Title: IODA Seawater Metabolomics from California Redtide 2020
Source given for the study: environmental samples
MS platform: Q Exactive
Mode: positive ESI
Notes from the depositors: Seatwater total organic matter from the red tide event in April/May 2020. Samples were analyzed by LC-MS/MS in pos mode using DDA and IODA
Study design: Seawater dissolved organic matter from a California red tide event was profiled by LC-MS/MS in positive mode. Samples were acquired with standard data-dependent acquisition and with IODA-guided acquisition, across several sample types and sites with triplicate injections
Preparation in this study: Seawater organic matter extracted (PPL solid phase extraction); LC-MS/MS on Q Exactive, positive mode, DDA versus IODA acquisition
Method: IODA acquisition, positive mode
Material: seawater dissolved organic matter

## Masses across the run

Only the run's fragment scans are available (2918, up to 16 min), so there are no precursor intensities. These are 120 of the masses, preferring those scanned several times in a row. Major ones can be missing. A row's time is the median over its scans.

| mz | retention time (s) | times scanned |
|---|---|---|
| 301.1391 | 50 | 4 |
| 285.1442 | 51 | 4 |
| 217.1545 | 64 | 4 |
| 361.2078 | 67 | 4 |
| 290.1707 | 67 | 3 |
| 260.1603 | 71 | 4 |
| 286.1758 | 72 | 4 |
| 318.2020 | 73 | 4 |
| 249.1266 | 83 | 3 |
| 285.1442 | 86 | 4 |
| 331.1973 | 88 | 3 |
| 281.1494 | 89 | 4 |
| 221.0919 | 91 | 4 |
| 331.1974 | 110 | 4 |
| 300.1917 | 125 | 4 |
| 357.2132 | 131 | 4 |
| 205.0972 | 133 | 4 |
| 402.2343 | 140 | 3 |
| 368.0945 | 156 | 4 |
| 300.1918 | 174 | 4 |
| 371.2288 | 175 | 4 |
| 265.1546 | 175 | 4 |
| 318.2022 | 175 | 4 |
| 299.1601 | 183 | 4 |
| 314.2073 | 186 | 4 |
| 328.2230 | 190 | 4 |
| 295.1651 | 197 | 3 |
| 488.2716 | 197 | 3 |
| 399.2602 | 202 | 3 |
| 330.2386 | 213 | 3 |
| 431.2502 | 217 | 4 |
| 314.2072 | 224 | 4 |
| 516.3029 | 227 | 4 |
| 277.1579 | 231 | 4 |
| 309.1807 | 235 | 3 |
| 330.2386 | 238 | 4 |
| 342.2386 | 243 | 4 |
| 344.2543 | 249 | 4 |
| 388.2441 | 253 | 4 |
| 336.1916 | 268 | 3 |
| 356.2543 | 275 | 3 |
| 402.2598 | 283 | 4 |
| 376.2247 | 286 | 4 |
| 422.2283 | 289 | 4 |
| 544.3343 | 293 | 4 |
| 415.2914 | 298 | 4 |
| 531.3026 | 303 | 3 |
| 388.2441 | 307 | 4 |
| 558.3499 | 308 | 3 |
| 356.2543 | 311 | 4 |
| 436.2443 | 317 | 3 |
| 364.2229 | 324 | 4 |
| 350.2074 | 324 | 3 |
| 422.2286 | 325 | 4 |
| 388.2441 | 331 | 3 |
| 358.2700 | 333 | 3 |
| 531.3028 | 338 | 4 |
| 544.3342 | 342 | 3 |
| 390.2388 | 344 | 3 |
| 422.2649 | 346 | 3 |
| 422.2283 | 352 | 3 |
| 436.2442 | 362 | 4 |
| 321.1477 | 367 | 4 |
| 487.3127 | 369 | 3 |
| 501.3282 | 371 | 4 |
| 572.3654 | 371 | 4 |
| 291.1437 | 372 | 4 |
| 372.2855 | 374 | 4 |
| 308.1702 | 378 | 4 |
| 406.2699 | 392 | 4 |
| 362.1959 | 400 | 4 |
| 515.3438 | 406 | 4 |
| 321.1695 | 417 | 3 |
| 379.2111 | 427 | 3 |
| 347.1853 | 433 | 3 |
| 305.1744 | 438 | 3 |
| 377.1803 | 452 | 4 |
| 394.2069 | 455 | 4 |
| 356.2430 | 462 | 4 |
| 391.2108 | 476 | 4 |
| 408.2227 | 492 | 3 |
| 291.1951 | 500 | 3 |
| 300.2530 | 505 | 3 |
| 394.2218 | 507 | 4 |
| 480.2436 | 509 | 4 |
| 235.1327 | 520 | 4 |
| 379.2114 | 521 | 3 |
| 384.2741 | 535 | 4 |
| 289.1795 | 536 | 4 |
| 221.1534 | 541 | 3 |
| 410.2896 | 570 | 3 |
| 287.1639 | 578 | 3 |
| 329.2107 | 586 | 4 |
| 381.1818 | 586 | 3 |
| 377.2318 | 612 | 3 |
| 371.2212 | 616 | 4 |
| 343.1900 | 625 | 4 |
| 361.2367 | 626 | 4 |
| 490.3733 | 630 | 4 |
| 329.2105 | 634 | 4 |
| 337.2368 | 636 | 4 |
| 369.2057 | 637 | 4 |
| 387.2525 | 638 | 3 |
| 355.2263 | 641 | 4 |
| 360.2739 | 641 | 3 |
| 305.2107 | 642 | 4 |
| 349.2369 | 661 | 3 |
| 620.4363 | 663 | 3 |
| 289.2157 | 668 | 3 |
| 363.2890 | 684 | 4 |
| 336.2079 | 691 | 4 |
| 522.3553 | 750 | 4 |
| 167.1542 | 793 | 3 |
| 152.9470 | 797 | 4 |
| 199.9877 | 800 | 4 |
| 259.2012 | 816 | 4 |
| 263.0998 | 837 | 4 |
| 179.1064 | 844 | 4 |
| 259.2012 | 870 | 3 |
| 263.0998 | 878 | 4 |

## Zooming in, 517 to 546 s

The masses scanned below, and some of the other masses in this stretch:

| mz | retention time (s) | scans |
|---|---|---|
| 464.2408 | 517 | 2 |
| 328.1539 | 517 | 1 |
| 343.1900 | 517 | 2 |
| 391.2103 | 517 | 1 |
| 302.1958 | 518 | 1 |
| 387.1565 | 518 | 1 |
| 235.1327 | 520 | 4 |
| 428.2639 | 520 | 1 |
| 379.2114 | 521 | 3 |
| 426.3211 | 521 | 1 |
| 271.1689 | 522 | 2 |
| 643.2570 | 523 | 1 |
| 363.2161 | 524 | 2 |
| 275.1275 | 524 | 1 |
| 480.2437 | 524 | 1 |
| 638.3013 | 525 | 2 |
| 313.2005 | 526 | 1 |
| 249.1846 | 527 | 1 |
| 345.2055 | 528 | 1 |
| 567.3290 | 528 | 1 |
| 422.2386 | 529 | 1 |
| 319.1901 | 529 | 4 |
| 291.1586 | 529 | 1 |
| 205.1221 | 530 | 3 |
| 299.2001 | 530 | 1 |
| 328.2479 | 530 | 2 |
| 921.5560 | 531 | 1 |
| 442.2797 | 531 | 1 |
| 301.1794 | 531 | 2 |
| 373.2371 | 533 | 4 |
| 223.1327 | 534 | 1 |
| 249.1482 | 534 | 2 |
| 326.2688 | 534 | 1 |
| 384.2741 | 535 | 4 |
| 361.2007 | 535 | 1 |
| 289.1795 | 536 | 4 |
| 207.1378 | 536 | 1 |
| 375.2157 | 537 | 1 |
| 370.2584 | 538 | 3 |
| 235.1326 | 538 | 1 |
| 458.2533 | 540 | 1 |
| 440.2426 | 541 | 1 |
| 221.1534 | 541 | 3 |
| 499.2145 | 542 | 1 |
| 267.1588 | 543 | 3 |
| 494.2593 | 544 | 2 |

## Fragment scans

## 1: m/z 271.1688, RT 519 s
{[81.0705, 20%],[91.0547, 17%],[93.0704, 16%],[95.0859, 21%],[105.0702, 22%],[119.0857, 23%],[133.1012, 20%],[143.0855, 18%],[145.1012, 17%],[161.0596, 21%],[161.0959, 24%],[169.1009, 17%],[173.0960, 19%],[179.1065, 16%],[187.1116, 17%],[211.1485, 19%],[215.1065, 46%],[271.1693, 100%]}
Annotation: Ion formula C18H23O2+; adduct and structure open.
Peak assignments:
- 271.1693: C18H23O2+ (precursor)
- 215.1065: C14H15O2+ (C4H8 lost)
- 211.1485: C16H19+ (C2H4O2 lost)
- 187.1116: C13H15O+ (C5H8O lost)
- 179.1065: C11H15O2+ (C7H8 lost)
- 173.0960: C12H13O+ (C6H10O lost)
- 169.1009: C13H13+ (C5H10O2 lost)
- 161.0959: C11H13O+ (C7H10O lost)
- 161.0596: C10H9O2+ (C8H14 lost)
- 145.1012: C11H13+ (C7H10O2 lost)
- 143.0855: C11H11+ (C7H12O2 lost)
- 133.1012: C10H13+ (C8H10O2 lost)
- 119.0857: C9H11+ (C9H12O2 lost)
- 105.0702: C8H9+ (C10H14O2 lost)
- 95.0859: C7H11+ (C11H12O2 lost)
- 93.0704: C7H9+ (C11H14O2 lost)
- 91.0547: C7H7+ (C11H16O2 lost)
- 81.0705: C6H9+ (C12H14O2 lost)

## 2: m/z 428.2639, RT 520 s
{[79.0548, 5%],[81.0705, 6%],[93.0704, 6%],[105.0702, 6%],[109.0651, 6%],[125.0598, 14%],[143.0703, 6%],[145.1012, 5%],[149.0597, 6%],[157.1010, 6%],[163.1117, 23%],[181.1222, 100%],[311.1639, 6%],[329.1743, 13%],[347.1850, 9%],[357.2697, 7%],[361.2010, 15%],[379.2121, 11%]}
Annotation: Ion C22H38NO7+, likely [M+NH4]+ of C22H34O7; structure open.
Peak assignments:
- 379.2121: C21H31O6+
- 361.2010: C21H29O5+
- 347.1850: C20H27O5+
- 329.1743: C20H25O4+
- 311.1639: C20H23O3+
- 181.1222: C11H17O2+
- 163.1117: C11H15O+
- 157.1010: C12H13+
- 149.0597: C9H9O2+
- 145.1012: C11H13+
- 143.0703: C7H11O3+
- 125.0598: C7H9O2+
- 109.0651: C7H9O+
- 105.0702: C8H9+
- 93.0704: C7H9+
- 81.0705: C6H9+
- 79.0548: C6H7+

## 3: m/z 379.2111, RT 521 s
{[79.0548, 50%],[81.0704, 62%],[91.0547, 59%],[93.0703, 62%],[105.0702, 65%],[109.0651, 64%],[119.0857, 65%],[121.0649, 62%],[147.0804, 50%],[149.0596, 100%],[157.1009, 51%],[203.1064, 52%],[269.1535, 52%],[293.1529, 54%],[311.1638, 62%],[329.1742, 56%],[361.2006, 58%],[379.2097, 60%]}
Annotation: Ion C21H31O6+, likely [M+H]+ of C21H30O6; structure open.
Peak assignments:
- 379.2097: C21H31O6+ (precursor)
- 361.2006: C21H29O5+ (H2O lost)
- 329.1742: C20H25O4+
- 311.1638: C20H23O3+
- 293.1529: C20H21O2+
- 269.1535: C18H21O2+
- 203.1064: C13H15O2+ (C8H16O4 lost)
- 157.1009: C12H13+
- 149.0596: C9H9O2+
- 147.0804: C10H11O+
- 121.0649: C8H9O+
- 119.0857: C9H11+
- 109.0651: C7H9O+
- 105.0702: C8H9+
- 93.0703: C7H9+
- 91.0547: C7H7+
- 81.0704: C6H9+
- 79.0548: C6H7+

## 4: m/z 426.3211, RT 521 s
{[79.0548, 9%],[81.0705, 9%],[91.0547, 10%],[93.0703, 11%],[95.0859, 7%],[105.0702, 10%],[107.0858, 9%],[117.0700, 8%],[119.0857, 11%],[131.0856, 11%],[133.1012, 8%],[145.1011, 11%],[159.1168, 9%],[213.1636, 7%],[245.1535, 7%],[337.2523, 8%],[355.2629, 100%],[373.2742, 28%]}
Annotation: Formula C24H40O5, ion [M+NH4]+. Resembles cholic acid (CC(CCC(=O)O)C1CCC2C3C(O)CC4CC(O)CCC4(C)C3CC(O)C12C) but not peak for peak; possibly an isomer. Belongs to Lipids and lipid-like molecules > Steroids and steroid derivatives.
Peak assignments:
- 373.2742: C24H37O3+ (2 H2O + NH3 lost)
- 355.2629: C24H35O2+
- 337.2523: C24H33O+
- 213.1636: C16H21+
- 159.1168: C12H15+
- 145.1011: C11H13+
- 133.1012: C10H13+
- 131.0856: C10H11+
- 119.0857: C9H11+
- 107.0858: C8H11+
- 105.0702: C8H9+
- 95.0859: C7H11+
- 93.0703: C7H9+
- 91.0547: C7H7+
- 81.0705: C6H9+
- 79.0548: C6H7+

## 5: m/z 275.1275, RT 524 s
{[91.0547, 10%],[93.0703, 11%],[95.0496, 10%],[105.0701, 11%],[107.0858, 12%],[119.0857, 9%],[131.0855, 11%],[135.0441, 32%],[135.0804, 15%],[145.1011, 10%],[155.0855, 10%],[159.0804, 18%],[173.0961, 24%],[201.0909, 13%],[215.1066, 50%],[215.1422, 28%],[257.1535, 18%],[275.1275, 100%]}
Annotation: Ion formula C16H19O4+; adduct and structure open.
Peak assignments:
- 275.1275: C16H19O4+ (precursor)
- 215.1066: C14H15O2+ (C2H4O2 lost)
- 201.0909: C13H13O2+ (C3H6O2 lost)
- 173.0961: C12H13O+ (C4H6O3 lost)
- 159.0804: C11H11O+ (C5H8O3 lost)
- 155.0855: C12H11+ (C4H8O4 lost)
- 145.1011: C11H13+ (C5H6O4 lost)
- 135.0804: C9H11O+ (C7H8O3 lost)
- 135.0441: C8H7O2+ (C8H12O2 lost)
- 131.0855: C10H11+ (C6H8O4 lost)
- 119.0857: C9H11+ (C7H8O4 lost)
- 107.0858: C8H11+ (C8H8O4 lost)
- 105.0701: C8H9+ (C8H10O4 lost)
- 95.0496: C6H7O+ (C10H12O3 lost)
- 93.0703: C7H9+ (C9H10O4 lost)
- 91.0547: C7H7+ (C9H12O4 lost)

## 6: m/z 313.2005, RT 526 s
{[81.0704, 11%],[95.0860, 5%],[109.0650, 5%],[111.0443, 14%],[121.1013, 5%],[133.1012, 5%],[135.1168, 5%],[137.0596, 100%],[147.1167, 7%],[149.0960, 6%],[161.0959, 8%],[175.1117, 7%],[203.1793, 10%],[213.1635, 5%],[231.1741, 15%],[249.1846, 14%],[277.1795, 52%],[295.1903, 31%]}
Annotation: Ion formula C17H29O5+; adduct and structure open.
Peak assignments:
- 295.1903: C17H27O4+ (H2O lost)
- 277.1795: C17H25O3+ (2 H2O lost)
- 249.1846: C16H25O2+ (CH2O2 + H2O lost)
- 231.1741: C16H23O+
- 213.1635: C16H21+
- 203.1793: C15H23+ (C2H6O5 lost)
- 161.0959: C11H13O+
- 149.0960: C10H13O+ (C7H16O4 lost)
- 147.1167: C11H15+ (C6H14O5 lost)
- 137.0596: C8H9O2+ (C9H20O3 lost)
- 135.1168: C10H15+ (C7H14O5 lost)
- 133.1012: C10H13+ (C7H16O5 lost)
- 121.1013: C9H13+ (C8H16O5 lost)
- 111.0443: C6H7O2+
- 109.0650: C7H9O+
- 95.0860: C7H11+
- 81.0704: C6H9+

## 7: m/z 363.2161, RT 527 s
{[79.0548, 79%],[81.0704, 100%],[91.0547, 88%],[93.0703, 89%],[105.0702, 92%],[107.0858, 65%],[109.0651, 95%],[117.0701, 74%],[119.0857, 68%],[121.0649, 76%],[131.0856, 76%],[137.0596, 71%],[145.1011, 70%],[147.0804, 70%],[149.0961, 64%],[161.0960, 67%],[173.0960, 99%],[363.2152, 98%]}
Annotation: Ion C21H31O5+, likely [M+H]+ of C21H30O5; structure open.
Peak assignments:
- 363.2152: C21H31O5+ (precursor)
- 173.0960: C12H13O+ (C9H18O4 lost)
- 161.0960: C11H13O+
- 149.0961: C10H13O+
- 147.0804: C10H11O+
- 145.1011: C11H13+
- 137.0596: C8H9O2+
- 131.0856: C10H11+
- 121.0649: C8H9O+
- 119.0857: C9H11+
- 117.0701: C9H9+
- 109.0651: C7H9O+
- 107.0858: C8H11+
- 105.0702: C8H9+
- 93.0703: C7H9+
- 91.0547: C7H7+
- 81.0704: C6H9+
- 79.0548: C6H7+

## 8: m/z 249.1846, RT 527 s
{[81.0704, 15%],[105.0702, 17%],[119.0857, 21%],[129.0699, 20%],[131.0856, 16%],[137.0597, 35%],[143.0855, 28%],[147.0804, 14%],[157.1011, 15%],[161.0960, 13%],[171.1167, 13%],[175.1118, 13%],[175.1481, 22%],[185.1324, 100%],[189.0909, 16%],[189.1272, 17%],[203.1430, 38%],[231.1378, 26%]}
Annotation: Ion formula C16H25O2+; adduct and structure open.
Peak assignments:
- 203.1430: C14H19O+ (C2H6O lost)
- 189.1272: C13H17O+ (C3H8O lost)
- 185.1324: C14H17+
- 175.1481: C13H19+ (C3H6O2 lost)
- 175.1118: C12H15O+ (C4H10O lost)
- 171.1167: C13H15+
- 161.0960: C11H13O+ (C5H12O lost)
- 147.0804: C10H11O+ (C6H14O lost)
- 137.0597: C8H9O2+ (C8H16 lost)
- 131.0856: C10H11+ (C6H14O2 lost)
- 129.0699: C10H9+
- 119.0857: C9H11+ (C7H14O2 lost)
- 105.0702: C8H9+ (C8H16O2 lost)
- 81.0704: C6H9+ (C10H16O2 lost)

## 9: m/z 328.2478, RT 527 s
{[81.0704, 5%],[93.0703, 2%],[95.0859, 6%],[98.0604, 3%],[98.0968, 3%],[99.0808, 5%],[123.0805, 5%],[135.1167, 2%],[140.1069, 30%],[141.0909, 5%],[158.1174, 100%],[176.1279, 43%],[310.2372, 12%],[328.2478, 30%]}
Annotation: C18H33NO4, [M+H]+: CC(C)CC1NC(=O)CCCCCCCC(C)OC(=O)CC1O or an isomer (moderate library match).
Peak assignments:
- 328.2478: C18H34NO4+ (precursor)
- 310.2372: C18H32NO3+ (H2O lost)
- 176.1279: C8H18NO3+ (C10H16O lost)
- 158.1174: C8H16NO2+ (C10H18O2 lost)
- 140.1069: C8H14NO+ (C10H20O3 lost)
- 135.1167: C10H15+ (C8H19NO4 lost)
- 123.0805: C8H11O+

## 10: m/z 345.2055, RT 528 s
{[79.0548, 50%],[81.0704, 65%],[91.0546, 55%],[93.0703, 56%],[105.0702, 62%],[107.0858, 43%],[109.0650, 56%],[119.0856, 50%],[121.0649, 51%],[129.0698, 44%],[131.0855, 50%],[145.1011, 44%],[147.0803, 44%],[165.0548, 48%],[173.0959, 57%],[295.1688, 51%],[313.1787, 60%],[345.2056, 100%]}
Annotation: Ion formula C21H29O4+; adduct and structure open.
Peak assignments:
- 345.2056: C21H29O4+ (precursor)
- 295.1688: C20H23O2+
- 173.0959: C12H13O+ (C9H16O3 lost)
- 165.0548: C9H9O3+ (C12H20O lost)
- 147.0803: C10H11O+ (C11H18O3 lost)
- 145.1011: C11H13+
- 131.0855: C10H11+
- 129.0698: C10H9+
- 121.0649: C8H9O+
- 119.0856: C9H11+
- 109.0650: C7H9O+
- 107.0858: C8H11+
- 105.0702: C8H9+
- 93.0703: C7H9+
- 91.0546: C7H7+
- 81.0704: C6H9+
- 79.0548: C6H7+

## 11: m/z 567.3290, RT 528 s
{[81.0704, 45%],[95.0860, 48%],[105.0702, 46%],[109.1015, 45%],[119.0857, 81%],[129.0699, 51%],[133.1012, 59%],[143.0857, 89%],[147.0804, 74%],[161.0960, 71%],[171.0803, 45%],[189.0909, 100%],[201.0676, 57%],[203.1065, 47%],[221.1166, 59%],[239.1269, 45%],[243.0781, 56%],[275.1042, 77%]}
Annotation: Fragments with one fitting formula: 143.0857 C11H11+, 133.1012 C10H13+, 129.0699 C10H9+, 119.0857 C9H11+, 109.1015 C8H13+, 105.0702 C8H9+, 95.0860 C7H11+, 81.0704 C6H9+. No confident formula. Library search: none.

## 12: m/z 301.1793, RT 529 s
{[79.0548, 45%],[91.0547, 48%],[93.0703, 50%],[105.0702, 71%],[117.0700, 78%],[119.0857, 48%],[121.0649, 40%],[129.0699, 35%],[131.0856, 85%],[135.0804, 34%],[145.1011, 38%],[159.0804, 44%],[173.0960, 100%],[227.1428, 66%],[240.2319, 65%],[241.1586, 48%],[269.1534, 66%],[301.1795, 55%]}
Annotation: Ion formula C19H25O3+; adduct and structure open.
Peak assignments:
- 301.1795: C19H25O3+ (precursor)
- 269.1534: C18H21O2+ (CH4O lost)
- 241.1586: C17H21O+ (C2H4O2 lost)
- 227.1428: C16H19O+ (C3H6O2 lost)
- 173.0960: C12H13O+ (C7H12O2 lost)
- 159.0804: C11H11O+ (C8H14O2 lost)
- 145.1011: C11H13+ (C8H12O3 lost)
- 135.0804: C9H11O+ (C10H14O2 lost)
- 131.0856: C10H11+ (C9H14O3 lost)
- 129.0699: C10H9+ (C9H16O3 lost)
- 121.0649: C8H9O+ (C11H16O2 lost)
- 119.0857: C9H11+ (C10H14O3 lost)
- 117.0700: C9H9+ (C10H16O3 lost)
- 105.0702: C8H9+ (C11H16O3 lost)
- 93.0703: C7H9+
- 91.0547: C7H7+
- 79.0548: C6H7+

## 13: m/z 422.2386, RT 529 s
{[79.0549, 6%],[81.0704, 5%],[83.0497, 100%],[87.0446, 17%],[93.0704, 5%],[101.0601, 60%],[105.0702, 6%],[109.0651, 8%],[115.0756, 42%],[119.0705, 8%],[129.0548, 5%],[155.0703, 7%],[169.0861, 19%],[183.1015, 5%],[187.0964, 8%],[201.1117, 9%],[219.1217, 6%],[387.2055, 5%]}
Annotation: Candidate ion formulas, none certain: C19H36NO9+ 0.62; C20H40NO4S2+ 0.35. If right, neutral C19H32O9, [M+NH4]+. Under C19H36NO9+: fragments: 201.1117 C10H17O4+, 187.0964 C9H15O4+, 183.1015 C10H15O3+, 169.0861 C9H13O3+, 155.0703 C8H11O3+, 129.0548 C6H9O3+, 119.0705 C5H11O3+, 115.0756 C6H11O2+, 109.0651 C7H9O+, 105.0702 C8H9+, 101.0601 C5H9O2+, 93.0704 C7H9+, 87.0446 C4H7O2+, 83.0497 C5H7O+, 81.0704 C6H9+, 79.0549 C6H7+. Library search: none.

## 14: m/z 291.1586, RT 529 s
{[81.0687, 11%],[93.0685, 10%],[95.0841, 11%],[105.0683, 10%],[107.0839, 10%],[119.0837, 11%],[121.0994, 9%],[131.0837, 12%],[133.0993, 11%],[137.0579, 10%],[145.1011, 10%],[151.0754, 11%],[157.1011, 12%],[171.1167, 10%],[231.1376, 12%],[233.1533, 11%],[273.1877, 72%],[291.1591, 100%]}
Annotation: Ion formula C17H23O4+; adduct and structure open. A better scan would help confirm this.

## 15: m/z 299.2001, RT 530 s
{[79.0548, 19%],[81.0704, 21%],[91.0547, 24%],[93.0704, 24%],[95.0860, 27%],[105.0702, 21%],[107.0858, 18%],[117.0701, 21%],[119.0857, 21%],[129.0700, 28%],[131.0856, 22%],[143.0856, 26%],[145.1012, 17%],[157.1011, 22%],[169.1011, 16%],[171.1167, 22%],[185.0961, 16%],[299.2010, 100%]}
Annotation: Ion formula C20H27O2+; adduct and structure open.
Peak assignments:
- 299.2010: C20H27O2+ (precursor)
- 185.0961: C13H13O+ (C7H14O lost)
- 171.1167: C13H15+ (C7H12O2 lost)
- 169.1011: C13H13+ (C7H14O2 lost)
- 157.1011: C12H13+ (C8H14O2 lost)
- 145.1012: C11H13+ (C9H14O2 lost)
- 143.0856: C11H11+ (C9H16O2 lost)
- 131.0856: C10H11+ (C10H16O2 lost)
- 129.0700: C10H9+ (C10H18O2 lost)
- 119.0857: C9H11+ (C11H16O2 lost)
- 117.0701: C9H9+ (C11H18O2 lost)
- 107.0858: C8H11+ (C12H16O2 lost)
- 105.0702: C8H9+ (C12H18O2 lost)
- 95.0860: C7H11+
- 93.0704: C7H9+
- 91.0547: C7H7+
- 81.0704: C6H9+
- 79.0548: C6H7+

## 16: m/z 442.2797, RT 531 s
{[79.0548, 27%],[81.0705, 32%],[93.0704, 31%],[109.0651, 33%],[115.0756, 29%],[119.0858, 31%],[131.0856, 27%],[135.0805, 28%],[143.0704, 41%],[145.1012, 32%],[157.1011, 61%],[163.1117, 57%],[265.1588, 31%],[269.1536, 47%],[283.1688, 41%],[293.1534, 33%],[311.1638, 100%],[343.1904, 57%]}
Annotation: Ion C23H40NO7+, likely [M+NH4]+ of C23H36O7; structure open.
Peak assignments:
- 343.1904: C21H27O4+
- 311.1638: C20H23O3+
- 163.1117: C11H15O+
- 157.1011: C12H13+
- 145.1012: C11H13+
- 143.0704: C7H11O3+
- 135.0805: C9H11O+
- 131.0856: C10H11+
- 119.0858: C9H11+
- 115.0756: C6H11O2+
- 109.0651: C7H9O+
- 93.0704: C7H9+
- 81.0705: C6H9+
- 79.0548: C6H7+

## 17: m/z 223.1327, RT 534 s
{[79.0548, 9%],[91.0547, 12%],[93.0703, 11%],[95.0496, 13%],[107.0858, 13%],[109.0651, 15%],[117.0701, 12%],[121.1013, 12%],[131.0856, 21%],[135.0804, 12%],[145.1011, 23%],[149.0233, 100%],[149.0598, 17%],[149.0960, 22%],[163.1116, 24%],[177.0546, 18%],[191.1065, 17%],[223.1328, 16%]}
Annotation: Ion formula C13H19O3+; adduct and structure open. May be an in-source fragment.
Peak assignments:
- 223.1328: C13H19O3+ (precursor)
- 191.1065: C12H15O2+ (CH4O lost)
- 163.1116: C11H15O+ (C2H4O2 lost)
- 149.0960: C10H13O+ (C3H6O2 lost)
- 149.0598: C9H9O2+ (C4H10O lost)
- 145.1011: C11H13+ (C2H6O3 lost)
- 135.0804: C9H11O+ (C4H8O2 lost)
- 131.0856: C10H11+ (C3H8O3 lost)
- 121.1013: C9H13+ (C4H6O3 lost)
- 117.0701: C9H9+ (C4H10O3 lost)
- 109.0651: C7H9O+ (C6H10O2 lost)
- 107.0858: C8H11+ (C5H8O3 lost)
- 95.0496: C6H7O+ (C7H12O2 lost)
- 93.0703: C7H9+ (C6H10O3 lost)
- 91.0547: C7H7+ (C6H12O3 lost)
- 79.0548: C6H7+ (C7H12O3 lost)

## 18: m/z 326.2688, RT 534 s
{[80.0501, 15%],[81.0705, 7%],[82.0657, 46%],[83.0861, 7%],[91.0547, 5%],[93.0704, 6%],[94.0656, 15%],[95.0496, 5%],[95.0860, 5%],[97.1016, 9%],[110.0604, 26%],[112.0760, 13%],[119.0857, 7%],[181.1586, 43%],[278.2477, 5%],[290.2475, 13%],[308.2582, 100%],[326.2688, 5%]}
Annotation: Ion formula C19H36NO3+; adduct and structure open.
Peak assignments:
- 326.2688: C19H36NO3+ (precursor)
- 308.2582: C19H34NO2+ (H2O lost)
- 290.2475: C19H32NO+ (2 H2O lost)
- 278.2477: C18H32NO+ (CH4O2 lost)
- 181.1586: C12H21O+ (C7H15NO2 lost)
- 119.0857: C9H11+
- 112.0760: C6H10NO+
- 110.0604: C6H8NO+
- 97.1016: C7H13+
- 95.0860: C7H11+
- 95.0496: C6H7O+
- 94.0656: C6H8N+
- 93.0704: C7H9+
- 91.0547: C7H7+
- 83.0861: C6H11+
- 82.0657: C5H8N+
- 81.0705: C6H9+
- 80.0501: C5H6N+

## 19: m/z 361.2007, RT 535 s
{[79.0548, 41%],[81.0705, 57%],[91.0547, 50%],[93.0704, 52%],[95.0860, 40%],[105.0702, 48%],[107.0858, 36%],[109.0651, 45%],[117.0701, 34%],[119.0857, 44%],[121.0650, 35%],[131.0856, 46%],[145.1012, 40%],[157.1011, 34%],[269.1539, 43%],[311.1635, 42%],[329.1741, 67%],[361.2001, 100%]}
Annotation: Ion formula C21H29O5+; adduct and structure open.
Peak assignments:
- 361.2001: C21H29O5+ (precursor)
- 329.1741: C20H25O4+ (CH4O lost)
- 311.1635: C20H23O3+
- 269.1539: C18H21O2+ (C3H8O3 lost)
- 157.1011: C12H13+
- 145.1012: C11H13+
- 131.0856: C10H11+
- 121.0650: C8H9O+
- 119.0857: C9H11+
- 117.0701: C9H9+
- 109.0651: C7H9O+
- 107.0858: C8H11+
- 105.0702: C8H9+
- 95.0860: C7H11+
- 93.0704: C7H9+
- 91.0547: C7H7+
- 81.0705: C6H9+
- 79.0548: C6H7+

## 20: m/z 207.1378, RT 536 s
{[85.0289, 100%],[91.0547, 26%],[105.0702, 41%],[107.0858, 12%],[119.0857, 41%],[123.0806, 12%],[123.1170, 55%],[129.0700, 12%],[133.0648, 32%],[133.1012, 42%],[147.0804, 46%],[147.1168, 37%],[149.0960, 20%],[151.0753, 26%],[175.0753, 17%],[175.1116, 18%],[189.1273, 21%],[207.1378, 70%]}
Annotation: Ion formula C13H19O2+; adduct and structure open.
Peak assignments:
- 207.1378: C13H19O2+ (precursor)
- 189.1273: C13H17O+ (H2O lost)
- 175.1116: C12H15O+ (CH4O lost)
- 151.0753: C9H11O2+ (C4H8 lost)
- 149.0960: C10H13O+ (C3H6O lost)
- 147.1168: C11H15+ (C2H4O2 lost)
- 147.0804: C10H11O+ (C3H8O lost)
- 133.1012: C10H13+ (C3H6O2 lost)
- 133.0648: C9H9O+ (C4H10O lost)
- 129.0700: C10H9+
- 123.1170: C9H15+ (C4H4O2 lost)
- 123.0806: C8H11O+ (C5H8O lost)
- 119.0857: C9H11+ (C4H8O2 lost)
- 107.0858: C8H11+ (C5H8O2 lost)
- 105.0702: C8H9+ (C5H10O2 lost)
- 91.0547: C7H7+ (C6H12O2 lost)
- 85.0289: C4H5O2+ (C9H14 lost)

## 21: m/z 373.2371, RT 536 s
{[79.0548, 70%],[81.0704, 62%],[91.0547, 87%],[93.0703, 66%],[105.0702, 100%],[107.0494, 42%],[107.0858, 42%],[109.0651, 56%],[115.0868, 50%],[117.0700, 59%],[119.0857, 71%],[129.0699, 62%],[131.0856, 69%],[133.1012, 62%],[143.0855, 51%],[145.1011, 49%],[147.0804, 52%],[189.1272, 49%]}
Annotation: Ion C23H33O4+, likely [M+H]+ of C23H32O4; structure open.
Peak assignments:
- 189.1272: C13H17O+ (C10H16O3 lost)
- 147.0804: C10H11O+
- 145.1011: C11H13+
- 143.0855: C11H11+
- 133.1012: C10H13+
- 131.0856: C10H11+
- 129.0699: C10H9+
- 119.0857: C9H11+
- 117.0700: C9H9+
- 109.0651: C7H9O+
- 107.0858: C8H11+
- 107.0494: C7H7O+
- 105.0702: C8H9+
- 93.0703: C7H9+
- 91.0547: C7H7+
- 81.0704: C6H9+
- 79.0548: C6H7+
Candidates for C23H32O4 [M+H]+, with the chance of each:
- Prorenoate, CC12CCC(=O)C=C1C1CC1C1C2CCC2(C)C1CCC2(O)CCC(=O)O: 16%
- CCC=CCC(O)C=CC=CCC=CC=CC(C=O)CC=CCCOC=O: 6%
- none of these: 78%

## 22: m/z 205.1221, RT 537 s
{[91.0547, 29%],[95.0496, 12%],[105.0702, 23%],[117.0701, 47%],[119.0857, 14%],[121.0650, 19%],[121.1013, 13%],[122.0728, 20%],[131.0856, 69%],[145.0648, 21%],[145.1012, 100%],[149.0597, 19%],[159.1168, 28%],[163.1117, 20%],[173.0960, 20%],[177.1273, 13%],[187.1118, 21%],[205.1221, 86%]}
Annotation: Ion formula C13H17O2+; adduct and structure open.
Peak assignments:
- 205.1221: C13H17O2+ (precursor)
- 187.1118: C13H15O+ (H2O lost)
- 177.1273: C12H17O+ (CO lost)
- 173.0960: C12H13O+ (CH4O lost)
- 163.1117: C11H15O+ (C2H2O lost)
- 159.1168: C12H15+ (CH2O2 lost)
- 149.0597: C9H9O2+ (C4H8 lost)
- 145.1012: C11H13+ (C2H4O2 lost)
- 145.0648: C10H9O+ (C3H8O lost)
- 131.0856: C10H11+ (C3H6O2 lost)
- 122.0728: C8H10O+•
- 121.1013: C9H13+ (C4H4O2 lost)
- 121.0650: C8H9O+ (C5H8O lost)
- 119.0857: C9H11+ (C4H6O2 lost)
- 117.0701: C9H9+ (C4H8O2 lost)
- 105.0702: C8H9+ (C5H8O2 lost)
- 95.0496: C6H7O+ (C7H10O lost)
- 91.0547: C7H7+ (C6H10O2 lost)

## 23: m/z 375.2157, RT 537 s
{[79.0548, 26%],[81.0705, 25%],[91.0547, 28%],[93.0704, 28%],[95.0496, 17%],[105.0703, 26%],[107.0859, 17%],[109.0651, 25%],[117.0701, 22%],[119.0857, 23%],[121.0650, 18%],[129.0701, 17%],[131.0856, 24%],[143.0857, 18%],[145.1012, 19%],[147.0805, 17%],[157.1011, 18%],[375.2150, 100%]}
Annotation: Ion formula C22H31O5+; adduct and structure open.
Peak assignments:
- 375.2150: C22H31O5+ (precursor)
- 157.1011: C12H13+
- 147.0805: C10H11O+
- 145.1012: C11H13+
- 143.0857: C11H11+
- 131.0856: C10H11+
- 129.0701: C10H9+
- 121.0650: C8H9O+
- 119.0857: C9H11+
- 117.0701: C9H9+
- 109.0651: C7H9O+
- 107.0859: C8H11+
- 105.0703: C8H9+
- 95.0496: C6H7O+
- 93.0704: C7H9+
- 91.0547: C7H7+
- 81.0705: C6H9+
- 79.0548: C6H7+

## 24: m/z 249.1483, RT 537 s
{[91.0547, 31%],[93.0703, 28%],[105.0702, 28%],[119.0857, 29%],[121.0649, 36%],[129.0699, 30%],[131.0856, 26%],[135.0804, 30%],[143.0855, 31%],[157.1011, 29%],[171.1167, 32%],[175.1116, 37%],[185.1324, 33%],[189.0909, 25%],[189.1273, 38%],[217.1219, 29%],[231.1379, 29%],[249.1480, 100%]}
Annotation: Ion formula C15H21O3+; adduct and structure open.
Peak assignments:
- 249.1480: C15H21O3+ (precursor)
- 231.1379: C15H19O2+ (H2O lost)
- 217.1219: C14H17O2+ (CH4O lost)
- 189.1273: C13H17O+ (C2H4O2 lost)
- 189.0909: C12H13O2+ (C3H8O lost)
- 185.1324: C14H17+ (CH2O2 + H2O lost)
- 175.1116: C12H15O+ (C3H6O2 lost)
- 171.1167: C13H15+ (C2H6O3 lost)
- 157.1011: C12H13+ (C3H8O3 lost)
- 143.0855: C11H11+ (C4H10O3 lost)
- 135.0804: C9H11O+ (C6H10O2 lost)
- 131.0856: C10H11+ (C5H10O3 lost)
- 129.0699: C10H9+ (C5H12O3 lost)
- 121.0649: C8H9O+ (C7H12O2 lost)
- 119.0857: C9H11+ (C6H10O3 lost)
- 105.0702: C8H9+ (C7H12O3 lost)
- 93.0703: C7H9+ (C8H12O3 lost)
- 91.0547: C7H7+ (C8H14O3 lost)

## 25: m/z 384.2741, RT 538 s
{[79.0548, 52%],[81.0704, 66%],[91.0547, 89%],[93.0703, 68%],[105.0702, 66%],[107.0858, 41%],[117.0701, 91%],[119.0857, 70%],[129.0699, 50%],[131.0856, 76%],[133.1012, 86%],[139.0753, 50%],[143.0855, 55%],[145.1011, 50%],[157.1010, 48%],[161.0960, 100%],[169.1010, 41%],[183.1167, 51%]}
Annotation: Ion formula C21H38NO5+; adduct and structure open.
Peak assignments:
- 183.1167: C14H15+
- 169.1010: C13H13+
- 161.0960: C11H13O+
- 157.1010: C12H13+
- 145.1011: C11H13+
- 143.0855: C11H11+
- 139.0753: C8H11O2+
- 133.1012: C10H13+
- 131.0856: C10H11+
- 129.0699: C10H9+
- 119.0857: C9H11+
- 117.0701: C9H9+
- 107.0858: C8H11+
- 105.0702: C8H9+
- 93.0703: C7H9+
- 91.0547: C7H7+
- 81.0704: C6H9+
- 79.0548: C6H7+

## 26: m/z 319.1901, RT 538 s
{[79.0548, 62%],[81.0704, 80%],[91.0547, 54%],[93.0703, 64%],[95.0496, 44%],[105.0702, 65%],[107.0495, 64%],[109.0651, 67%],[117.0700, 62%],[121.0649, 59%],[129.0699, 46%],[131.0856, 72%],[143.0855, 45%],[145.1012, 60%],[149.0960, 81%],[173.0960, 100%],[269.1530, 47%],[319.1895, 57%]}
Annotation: Ion formula C19H27O4+; adduct and structure open.
Peak assignments:
- 319.1895: C19H27O4+ (precursor)
- 269.1530: C18H21O2+
- 173.0960: C12H13O+ (C7H14O3 lost)
- 149.0960: C10H13O+ (C9H14O3 lost)
- 145.1012: C11H13+ (C8H14O4 lost)
- 143.0855: C11H11+ (C8H16O4 lost)
- 131.0856: C10H11+ (C9H16O4 lost)
- 129.0699: C10H9+ (C9H18O4 lost)
- 121.0649: C8H9O+ (C11H18O3 lost)
- 117.0700: C9H9+
- 109.0651: C7H9O+
- 107.0495: C7H7O+
- 105.0702: C8H9+
- 95.0496: C6H7O+
- 93.0703: C7H9+
- 91.0547: C7H7+
- 81.0704: C6H9+
- 79.0548: C6H7+

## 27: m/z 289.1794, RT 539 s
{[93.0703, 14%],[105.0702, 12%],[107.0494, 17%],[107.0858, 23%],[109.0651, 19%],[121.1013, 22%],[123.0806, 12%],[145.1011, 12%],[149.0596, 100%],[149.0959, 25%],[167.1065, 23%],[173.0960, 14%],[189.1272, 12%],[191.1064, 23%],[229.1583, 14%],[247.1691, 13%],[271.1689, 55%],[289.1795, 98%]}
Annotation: Ion formula C18H25O3+; adduct and structure open.
Peak assignments:
- 289.1795: C18H25O3+ (precursor)
- 271.1689: C18H23O2+ (H2O lost)
- 247.1691: C16H23O2+ (C2H2O lost)
- 229.1583: C16H21O+ (C2H4O2 lost)
- 191.1064: C12H15O2+ (C6H10O lost)
- 189.1272: C13H17O+ (C5H8O2 lost)
- 173.0960: C12H13O+ (C6H12O2 lost)
- 167.1065: C10H15O2+ (C8H10O lost)
- 149.0959: C10H13O+ (C8H12O2 lost)
- 149.0596: C9H9O2+ (C9H16O lost)
- 145.1011: C11H13+ (C7H12O3 lost)
- 123.0806: C8H11O+ (C10H14O2 lost)
- 121.1013: C9H13+ (C9H12O3 lost)
- 109.0651: C7H9O+ (C11H16O2 lost)
- 107.0858: C8H11+ (C10H14O3 lost)
- 107.0494: C7H7O+ (C11H18O2 lost)
- 105.0702: C8H9+ (C10H16O3 lost)
- 93.0703: C7H9+ (C11H16O3 lost)

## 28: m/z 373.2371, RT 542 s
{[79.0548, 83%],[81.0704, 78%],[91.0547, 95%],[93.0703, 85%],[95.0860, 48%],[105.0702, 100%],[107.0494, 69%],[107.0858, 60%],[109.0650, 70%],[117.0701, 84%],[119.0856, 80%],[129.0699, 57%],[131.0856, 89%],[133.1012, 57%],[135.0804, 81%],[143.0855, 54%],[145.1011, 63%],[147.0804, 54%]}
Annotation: Tentative: Prorenoate (C23H32O4, [M+H]+), CC12CCC(=O)C=C1C1CC1C1C2CCC2(C)C1CCC2(O)CCC(=O)O, or a close isomer.
Peak assignments:
- 147.0804: C10H11O+
- 145.1011: C11H13+
- 143.0855: C11H11+
- 135.0804: C9H11O+
- 133.1012: C10H13+
- 131.0856: C10H11+
- 129.0699: C10H9+
- 119.0856: C9H11+
- 117.0701: C9H9+
- 109.0650: C7H9O+
- 107.0858: C8H11+
- 107.0494: C7H7O+
- 105.0702: C8H9+
- 95.0860: C7H11+
- 93.0703: C7H9+
- 91.0547: C7H7+
- 81.0704: C6H9+
- 79.0548: C6H7+

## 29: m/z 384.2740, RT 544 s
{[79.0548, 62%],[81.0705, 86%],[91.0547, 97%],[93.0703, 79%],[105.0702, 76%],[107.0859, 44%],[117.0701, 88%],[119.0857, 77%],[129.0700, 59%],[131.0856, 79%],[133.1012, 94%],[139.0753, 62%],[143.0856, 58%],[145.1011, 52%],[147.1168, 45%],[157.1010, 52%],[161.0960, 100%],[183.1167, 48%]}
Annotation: Ion C21H38NO5+, likely [M+NH4]+ of C21H34O5; structure open.
Peak assignments:
- 183.1167: C14H15+
- 161.0960: C11H13O+
- 157.1010: C12H13+
- 147.1168: C11H15+
- 145.1011: C11H13+
- 143.0856: C11H11+
- 139.0753: C8H11O2+
- 133.1012: C10H13+
- 131.0856: C10H11+
- 129.0700: C10H9+
- 119.0857: C9H11+
- 117.0701: C9H9+
- 107.0859: C8H11+
- 105.0702: C8H9+
- 93.0703: C7H9+
- 91.0547: C7H7+
- 81.0705: C6H9+
- 79.0548: C6H7+

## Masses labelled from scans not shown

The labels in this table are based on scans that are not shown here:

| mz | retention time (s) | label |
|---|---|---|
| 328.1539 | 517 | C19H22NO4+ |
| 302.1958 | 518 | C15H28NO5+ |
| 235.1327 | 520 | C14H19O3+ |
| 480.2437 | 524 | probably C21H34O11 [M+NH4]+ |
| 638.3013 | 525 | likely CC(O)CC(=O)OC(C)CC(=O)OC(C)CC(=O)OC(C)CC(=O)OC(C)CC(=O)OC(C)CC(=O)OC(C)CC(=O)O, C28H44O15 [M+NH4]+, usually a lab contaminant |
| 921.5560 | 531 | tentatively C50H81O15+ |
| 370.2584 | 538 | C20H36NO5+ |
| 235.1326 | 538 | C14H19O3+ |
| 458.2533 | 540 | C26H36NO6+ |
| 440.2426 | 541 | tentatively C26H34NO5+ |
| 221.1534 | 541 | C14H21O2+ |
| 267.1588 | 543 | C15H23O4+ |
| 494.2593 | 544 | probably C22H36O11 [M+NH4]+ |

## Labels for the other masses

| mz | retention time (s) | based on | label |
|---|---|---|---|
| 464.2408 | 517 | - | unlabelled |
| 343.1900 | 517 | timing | probably [M+H-2H2O]+ of the molecule that gives 379.2114 (C21H30O6) |
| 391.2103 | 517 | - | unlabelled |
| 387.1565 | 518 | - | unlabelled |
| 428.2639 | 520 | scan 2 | probably C22H34O7 [M+NH4]+ |
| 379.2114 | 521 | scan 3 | probably C21H30O6 [M+H]+ |
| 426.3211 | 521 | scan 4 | tentatively cholic acid or an isomer, C24H40O5 [M+NH4]+ |
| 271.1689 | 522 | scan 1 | C18H23O2+ |
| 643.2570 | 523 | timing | probably [M+Na]+ of the molecule that gives 638.3013 (C28H44O15), usually a lab contaminant |
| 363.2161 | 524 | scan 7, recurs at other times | probably C21H30O5 [M+H]+ (perhaps background, or a peak's tail) |
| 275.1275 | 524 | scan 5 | C16H19O4+ |
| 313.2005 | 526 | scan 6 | C17H29O5+ |
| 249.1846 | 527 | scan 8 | C16H25O2+ |
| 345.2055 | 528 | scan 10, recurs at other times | C21H29O4+ (perhaps background, or a peak's tail) |
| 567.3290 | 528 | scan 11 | unlabelled |
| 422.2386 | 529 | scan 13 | unlabelled |
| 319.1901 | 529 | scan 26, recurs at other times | C19H27O4+ (perhaps background, or a peak's tail) |
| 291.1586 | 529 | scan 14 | probably C17H23O4+ |
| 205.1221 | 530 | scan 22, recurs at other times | C13H17O2+ (perhaps background, or a peak's tail) |
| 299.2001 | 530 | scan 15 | C20H27O2+ |
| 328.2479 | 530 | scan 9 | tentatively CC(C)CC1NC(=O)CCCCCCCC(C)OC(=O)CC1O or an isomer, C18H33NO4 [M+H]+ |
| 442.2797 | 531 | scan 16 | probably C23H36O7 [M+NH4]+ |
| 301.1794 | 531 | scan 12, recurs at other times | C19H25O3+ (perhaps background, or a peak's tail) |
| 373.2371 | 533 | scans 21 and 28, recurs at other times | tentatively Prorenoate or an isomer, C23H32O4 [M+H]+ (perhaps background, or a peak's tail) |
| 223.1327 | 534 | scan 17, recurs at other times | C13H19O3+ (perhaps background, or a peak's tail) |
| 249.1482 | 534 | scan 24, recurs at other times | C15H21O3+ (perhaps background, or a peak's tail) |
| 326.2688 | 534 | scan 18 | C19H36NO3+ |
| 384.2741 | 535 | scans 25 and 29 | probably C21H34O5 [M+NH4]+ |
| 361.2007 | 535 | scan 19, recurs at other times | C21H29O5+ (perhaps background, or a peak's tail) |
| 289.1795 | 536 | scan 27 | C18H25O3+ |
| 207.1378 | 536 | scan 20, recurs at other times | C13H19O2+ (perhaps background, or a peak's tail) |
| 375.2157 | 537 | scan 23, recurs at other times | C22H31O5+ (perhaps background, or a peak's tail) |
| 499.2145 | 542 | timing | probably [M+Na]+ of the molecule that gives 494.2593 (C22H36O11) |

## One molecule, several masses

- At 521 s, 2 masses probably come from one molecule, C21H30O6: 379.2114 [M+H]+ and 343.1900 [M+H-2H2O]+.
- At 525 s, 2 masses probably come from one molecule, likely CC(O)CC(=O)OC(C)CC(=O)OC(C)CC(=O)OC(C)CC(=O)OC(C)CC(=O)OC(C)CC(=O)OC(C)CC(=O)O (C28H44O15), usually a lab contaminant: 638.3013 [M+NH4]+ and 643.2570 [M+Na]+.
- At 544 s, 2 masses probably come from one molecule, C22H36O11: 494.2593 [M+NH4]+ and 499.2145 [M+Na]+.